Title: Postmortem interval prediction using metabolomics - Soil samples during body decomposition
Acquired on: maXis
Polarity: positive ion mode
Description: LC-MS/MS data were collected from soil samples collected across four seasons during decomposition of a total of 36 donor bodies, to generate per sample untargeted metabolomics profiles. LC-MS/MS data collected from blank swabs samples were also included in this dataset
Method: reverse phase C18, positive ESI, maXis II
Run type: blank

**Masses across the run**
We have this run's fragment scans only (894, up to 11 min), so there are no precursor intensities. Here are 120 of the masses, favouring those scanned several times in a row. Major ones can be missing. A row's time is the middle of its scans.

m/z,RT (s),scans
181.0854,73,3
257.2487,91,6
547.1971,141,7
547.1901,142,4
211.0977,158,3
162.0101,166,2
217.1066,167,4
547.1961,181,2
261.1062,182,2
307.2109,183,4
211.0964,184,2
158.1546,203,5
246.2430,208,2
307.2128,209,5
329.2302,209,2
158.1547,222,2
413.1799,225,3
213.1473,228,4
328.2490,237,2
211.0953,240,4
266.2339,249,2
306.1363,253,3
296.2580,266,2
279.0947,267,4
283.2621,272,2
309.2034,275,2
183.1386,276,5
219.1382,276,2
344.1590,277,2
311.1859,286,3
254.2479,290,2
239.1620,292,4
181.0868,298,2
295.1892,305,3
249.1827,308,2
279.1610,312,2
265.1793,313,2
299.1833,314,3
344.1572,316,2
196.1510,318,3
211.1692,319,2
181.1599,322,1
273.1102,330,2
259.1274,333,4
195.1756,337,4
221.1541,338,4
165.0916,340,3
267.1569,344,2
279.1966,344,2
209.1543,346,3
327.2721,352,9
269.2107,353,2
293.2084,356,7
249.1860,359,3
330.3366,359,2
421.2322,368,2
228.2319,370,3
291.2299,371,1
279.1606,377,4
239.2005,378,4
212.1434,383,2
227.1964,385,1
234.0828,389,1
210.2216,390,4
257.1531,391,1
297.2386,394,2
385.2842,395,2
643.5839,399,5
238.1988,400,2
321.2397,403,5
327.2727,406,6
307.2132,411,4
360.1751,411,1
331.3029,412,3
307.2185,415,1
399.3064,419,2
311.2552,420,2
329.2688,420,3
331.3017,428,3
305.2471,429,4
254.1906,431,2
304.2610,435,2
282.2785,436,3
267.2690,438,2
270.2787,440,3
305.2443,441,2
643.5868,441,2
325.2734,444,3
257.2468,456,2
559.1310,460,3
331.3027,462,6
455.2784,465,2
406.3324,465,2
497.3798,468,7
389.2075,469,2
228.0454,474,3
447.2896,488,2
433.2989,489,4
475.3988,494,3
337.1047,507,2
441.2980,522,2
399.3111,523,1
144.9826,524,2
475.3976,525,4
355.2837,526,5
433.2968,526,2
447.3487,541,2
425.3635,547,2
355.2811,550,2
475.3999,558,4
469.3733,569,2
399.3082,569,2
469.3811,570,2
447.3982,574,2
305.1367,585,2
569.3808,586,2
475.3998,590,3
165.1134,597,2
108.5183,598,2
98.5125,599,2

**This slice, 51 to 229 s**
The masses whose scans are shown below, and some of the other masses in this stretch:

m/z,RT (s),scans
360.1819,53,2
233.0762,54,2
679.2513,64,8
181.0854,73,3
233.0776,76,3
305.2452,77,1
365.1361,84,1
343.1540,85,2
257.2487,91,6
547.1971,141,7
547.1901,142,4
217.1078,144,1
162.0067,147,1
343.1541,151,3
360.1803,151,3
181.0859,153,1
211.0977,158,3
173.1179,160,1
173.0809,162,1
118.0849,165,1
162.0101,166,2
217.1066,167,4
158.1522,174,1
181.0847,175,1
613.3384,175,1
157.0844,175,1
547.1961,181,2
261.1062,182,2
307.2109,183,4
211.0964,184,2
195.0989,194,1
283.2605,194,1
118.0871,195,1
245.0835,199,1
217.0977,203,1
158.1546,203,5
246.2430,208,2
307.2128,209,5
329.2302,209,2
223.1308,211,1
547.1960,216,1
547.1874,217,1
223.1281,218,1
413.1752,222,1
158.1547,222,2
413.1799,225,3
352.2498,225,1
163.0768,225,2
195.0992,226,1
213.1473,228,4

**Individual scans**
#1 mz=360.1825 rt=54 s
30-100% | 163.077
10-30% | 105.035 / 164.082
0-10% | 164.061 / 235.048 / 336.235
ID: Likely Di(propylene glycol) dibenzoate, CC(COCC(C)OC(=O)c1ccccc1)OC(=O)c1ccccc1 or a close isomer (C20H22O5, [M+NH4]+). Class: Benzene and substituted derivatives. This scan alone may not settle the call.
Ranked candidates for C20H22O5 [M+NH4]+: Di(propylene glycol) dibenzoate, CC(COCC(C)OC(=O)c1ccccc1)OC(=O)c1ccccc1: 46% | 2-(2-benzoyloxypropoxy)propyl benzoate, CC(COC(=O)c1ccccc1)OCC(C)OC(=O)c1ccccc1: 19% | 2-(1-benzoyloxypropan-2-yloxy)propyl benzoate, CC(COC(=O)c1ccccc1)OC(C)COC(=O)c1ccccc1: 9% | 3-(3-benzoyloxypropoxy)propyl benzoate, O=C(OCCCOCCCOC(=O)c1ccccc1)c1ccccc1: 8% | none of these: 18%
Fragment ions: 105.035 C7H5O+ | 163.077 C10H11O2+

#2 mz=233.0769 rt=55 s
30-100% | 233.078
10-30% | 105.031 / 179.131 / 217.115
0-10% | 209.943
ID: Composition C11H14NaO4+; not identified further. This ion alone may not settle the call.

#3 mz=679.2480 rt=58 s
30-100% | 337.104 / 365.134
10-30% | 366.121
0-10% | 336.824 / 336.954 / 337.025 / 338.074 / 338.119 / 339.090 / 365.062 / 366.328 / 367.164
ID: Ranked ion formulas (unconfirmed): C29H43O18+, score 0.08. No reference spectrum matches.

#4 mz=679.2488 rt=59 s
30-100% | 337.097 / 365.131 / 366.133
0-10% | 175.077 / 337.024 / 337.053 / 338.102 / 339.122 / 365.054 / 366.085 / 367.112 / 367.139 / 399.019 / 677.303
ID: Ranked ion formulas (unconfirmed): C40H39O10+, score 0.13. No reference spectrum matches.

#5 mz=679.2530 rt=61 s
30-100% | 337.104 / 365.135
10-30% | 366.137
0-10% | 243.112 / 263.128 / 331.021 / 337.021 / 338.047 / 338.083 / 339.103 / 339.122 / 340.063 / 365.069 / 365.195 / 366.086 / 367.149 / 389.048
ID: Ranked ion formulas (unconfirmed): C33H43O15+, score 0.20. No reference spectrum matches.

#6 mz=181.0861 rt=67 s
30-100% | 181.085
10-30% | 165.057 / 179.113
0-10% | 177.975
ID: Ion formula probably C10H13O3+. This scan alone may not settle the call.

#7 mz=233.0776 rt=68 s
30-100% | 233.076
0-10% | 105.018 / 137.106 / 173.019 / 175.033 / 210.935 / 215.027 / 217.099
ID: Ion formula probably C11H14NaO4+. This ion alone may not settle the call.

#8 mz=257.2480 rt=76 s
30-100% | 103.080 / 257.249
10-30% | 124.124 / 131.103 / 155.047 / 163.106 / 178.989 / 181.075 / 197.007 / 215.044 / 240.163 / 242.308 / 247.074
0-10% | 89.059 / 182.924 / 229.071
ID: Small ions: 89.059 C4H9O2+. No formula scored well. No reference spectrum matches.

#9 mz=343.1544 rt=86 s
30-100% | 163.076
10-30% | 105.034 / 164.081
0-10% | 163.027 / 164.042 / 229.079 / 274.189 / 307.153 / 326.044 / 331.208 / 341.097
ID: Tentatively Di(propylene glycol) dibenzoate, CC(COCC(C)OC(=O)c1ccccc1)OC(=O)c1ccccc1 (C20H22O5, [M+H]+). This scan alone may not settle the call.
Ranked candidates for C20H22O5 [M+H]+: Di(propylene glycol) dibenzoate, CC(COCC(C)OC(=O)c1ccccc1)OC(=O)c1ccccc1: 54% | 2-(2-benzoyloxypropoxy)propyl benzoate, CC(COC(=O)c1ccccc1)OCC(C)OC(=O)c1ccccc1: 18% | 3-(3-benzoyloxypropoxy)propyl benzoate, O=C(OCCCOCCCOC(=O)c1ccccc1)c1ccccc1: 6% | 2-(1-benzoyloxypropan-2-yloxy)propyl benzoate, CC(COC(=O)c1ccccc1)OC(C)COC(=O)c1ccccc1: 6% | none of these: 16%
Fragment ions: 105.034 C7H5O+ | 163.076 C10H11O2+

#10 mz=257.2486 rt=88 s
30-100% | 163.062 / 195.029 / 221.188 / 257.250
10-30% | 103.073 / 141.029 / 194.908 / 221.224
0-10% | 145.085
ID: Ion formula probably C16H33O2+. This scan alone may not settle the call. Much of the strong signal is not assigned to this ion.

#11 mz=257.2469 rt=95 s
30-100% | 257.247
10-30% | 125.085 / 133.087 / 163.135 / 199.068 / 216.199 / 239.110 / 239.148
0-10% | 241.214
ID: Ion formula probably C16H33O2+. This scan alone may not settle the call.

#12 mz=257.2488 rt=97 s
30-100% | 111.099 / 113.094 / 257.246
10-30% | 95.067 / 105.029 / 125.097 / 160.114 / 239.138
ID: Ion formula probably C16H33O2+. This scan alone may not settle the call.

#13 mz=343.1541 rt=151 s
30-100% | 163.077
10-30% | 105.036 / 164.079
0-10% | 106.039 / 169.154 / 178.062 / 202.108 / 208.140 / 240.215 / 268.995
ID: Likely Di(propylene glycol) dibenzoate, CC(COCC(C)OC(=O)c1ccccc1)OC(=O)c1ccccc1 or a close isomer (C20H22O5, [M+H]+). This scan alone may not settle the call.
Ranked candidates for C20H22O5 [M+H]+: Di(propylene glycol) dibenzoate, CC(COCC(C)OC(=O)c1ccccc1)OC(=O)c1ccccc1: 42% | 2-(2-benzoyloxypropoxy)propyl benzoate, CC(COC(=O)c1ccccc1)OCC(C)OC(=O)c1ccccc1: 7% | 3-(3-benzoyloxypropoxy)propyl benzoate, O=C(OCCCOCCCOC(=O)c1ccccc1)c1ccccc1: 5% | none of these: 46%
Fragment ions: 163.077 C10H11O2+

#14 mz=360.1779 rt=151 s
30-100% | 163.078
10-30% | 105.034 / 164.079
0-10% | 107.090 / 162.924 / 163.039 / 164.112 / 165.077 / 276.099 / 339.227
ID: Composition C20H26NO5+; not identified further. This scan alone may not settle the call. Much of the strong signal is not assigned to this ion.

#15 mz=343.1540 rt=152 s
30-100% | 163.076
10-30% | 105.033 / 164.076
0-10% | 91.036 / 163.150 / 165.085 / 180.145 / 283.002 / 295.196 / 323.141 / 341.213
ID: Likely Di(propylene glycol) dibenzoate, CC(COCC(C)OC(=O)c1ccccc1)OC(=O)c1ccccc1 or a close isomer (C20H22O5, [M+H]+). This scan alone may not settle the call.
Ranked candidates for C20H22O5 [M+H]+: Di(propylene glycol) dibenzoate, CC(COCC(C)OC(=O)c1ccccc1)OC(=O)c1ccccc1: 42% | 2-(2-benzoyloxypropoxy)propyl benzoate, CC(COC(=O)c1ccccc1)OCC(C)OC(=O)c1ccccc1: 7% | 3-(3-benzoyloxypropoxy)propyl benzoate, O=C(OCCCOCCCOC(=O)c1ccccc1)c1ccccc1: 5% | none of these: 46%
Fragment ions: 105.033 C7H5O+ | 163.076 C10H11O2+ | 163.150 C12H19+

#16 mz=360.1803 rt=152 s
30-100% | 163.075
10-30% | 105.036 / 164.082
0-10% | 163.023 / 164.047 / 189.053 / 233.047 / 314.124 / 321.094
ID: Tentatively Di(propylene glycol) dibenzoate, CC(COCC(C)OC(=O)c1ccccc1)OC(=O)c1ccccc1 (C20H22O5, [M+NH4]+).
Ranked candidates for C20H22O5 [M+NH4]+: Di(propylene glycol) dibenzoate, CC(COCC(C)OC(=O)c1ccccc1)OC(=O)c1ccccc1: 60% | 2-(2-benzoyloxypropoxy)propyl benzoate, CC(COC(=O)c1ccccc1)OCC(C)OC(=O)c1ccccc1: 14% | 2-(1-benzoyloxypropan-2-yloxy)propyl benzoate, CC(COC(=O)c1ccccc1)OC(C)COC(=O)c1ccccc1: 6% | 3-(3-benzoyloxypropoxy)propyl benzoate, O=C(OCCCOCCCOC(=O)c1ccccc1)c1ccccc1: 4% | none of these: 16%
Fragment ions: 163.075 C10H11O2+ | 189.053 C11H9O3+

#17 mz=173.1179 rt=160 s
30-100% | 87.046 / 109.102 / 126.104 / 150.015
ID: Ion formula probably C9H17O3+. This scan alone may not settle the call.
Ranked candidates for C9H16O3 [M+H]+: Hexacyclonate, O=C(O)CC1(CO)CCCCC1: 16% | none of these: 84%
Fragment ions: 109.102 C8H13+

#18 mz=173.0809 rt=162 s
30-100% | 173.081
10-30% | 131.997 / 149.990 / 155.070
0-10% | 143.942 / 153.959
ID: Ion formula probably C8H13O4+. This scan alone may not settle the call.

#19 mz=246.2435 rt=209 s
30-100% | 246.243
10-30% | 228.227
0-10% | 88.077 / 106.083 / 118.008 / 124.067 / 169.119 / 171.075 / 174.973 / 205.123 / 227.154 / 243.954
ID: Ion formula probably C14H32NO2+.

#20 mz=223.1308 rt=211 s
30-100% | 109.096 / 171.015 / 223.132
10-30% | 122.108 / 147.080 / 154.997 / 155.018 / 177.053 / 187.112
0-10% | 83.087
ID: Neutral losses: 2 H2O to 187.112. Small ions: 83.087 C6H11+. No formula scored well. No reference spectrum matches.

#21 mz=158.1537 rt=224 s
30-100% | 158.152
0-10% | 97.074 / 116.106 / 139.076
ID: C9H20NO+; most likely C9H19NO as [M+H]+. No structure assigned.

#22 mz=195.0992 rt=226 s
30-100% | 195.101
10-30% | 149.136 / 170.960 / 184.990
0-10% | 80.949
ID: Ion formula probably C9H16NaO3+. This ion alone may not settle the call.

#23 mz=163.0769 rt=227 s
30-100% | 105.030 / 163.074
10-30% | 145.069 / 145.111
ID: Composition C10H11O2+; not identified further. This scan alone may not settle the call.

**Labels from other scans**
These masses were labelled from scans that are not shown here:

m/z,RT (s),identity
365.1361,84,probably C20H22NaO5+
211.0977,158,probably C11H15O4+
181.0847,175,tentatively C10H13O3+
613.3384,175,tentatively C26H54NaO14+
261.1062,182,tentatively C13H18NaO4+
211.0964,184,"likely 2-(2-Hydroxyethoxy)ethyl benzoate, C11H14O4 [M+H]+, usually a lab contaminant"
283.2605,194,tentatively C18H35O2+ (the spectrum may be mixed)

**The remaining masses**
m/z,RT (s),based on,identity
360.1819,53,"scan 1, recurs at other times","likely Di(propylene glycol) dibenzoate or an isomer, C20H22O5 [M+NH4]+, usually a lab contaminant (perhaps background, or a peak's tail)"
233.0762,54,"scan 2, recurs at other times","probably C11H14NaO4+ (perhaps background, or a peak's tail)"
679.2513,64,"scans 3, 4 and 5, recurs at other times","no label (perhaps background, or a peak's tail)"
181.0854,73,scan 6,tentatively C10H13O3+
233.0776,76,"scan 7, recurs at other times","tentatively C11H14NaO4+ (perhaps background, or a peak's tail)"
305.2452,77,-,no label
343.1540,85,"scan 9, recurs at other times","tentatively Di(propylene glycol) dibenzoate, C20H22O5 [M+H]+, usually a lab contaminant (perhaps background, or a peak's tail)"
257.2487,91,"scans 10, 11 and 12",tentatively C16H33O2+ (the spectrum may be mixed)
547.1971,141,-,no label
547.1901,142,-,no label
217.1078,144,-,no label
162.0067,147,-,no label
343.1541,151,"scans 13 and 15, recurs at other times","likely Di(propylene glycol) dibenzoate or an isomer, C20H22O5 [M+H]+, usually a lab contaminant (perhaps background, or a peak's tail)"
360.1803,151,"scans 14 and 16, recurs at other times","tentatively Di(propylene glycol) dibenzoate, C20H22O5 [M+NH4]+, usually a lab contaminant (perhaps background, or a peak's tail)"
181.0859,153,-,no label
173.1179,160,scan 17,tentatively C9H17O3+
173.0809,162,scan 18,tentatively C8H13O4+
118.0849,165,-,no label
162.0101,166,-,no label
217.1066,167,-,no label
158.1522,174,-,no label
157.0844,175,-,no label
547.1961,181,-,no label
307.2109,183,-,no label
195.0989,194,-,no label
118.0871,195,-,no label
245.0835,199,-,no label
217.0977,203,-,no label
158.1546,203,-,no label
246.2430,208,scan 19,tentatively C14H32NO2+
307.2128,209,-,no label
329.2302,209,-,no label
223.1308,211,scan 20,no label
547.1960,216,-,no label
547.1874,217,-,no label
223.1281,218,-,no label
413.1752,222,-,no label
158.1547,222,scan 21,probably C9H19NO [M+H]+
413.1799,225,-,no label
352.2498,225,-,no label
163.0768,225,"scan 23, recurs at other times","probably C10H11O2+ (perhaps background, or a peak's tail)"
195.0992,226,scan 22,tentatively C9H16NaO3+
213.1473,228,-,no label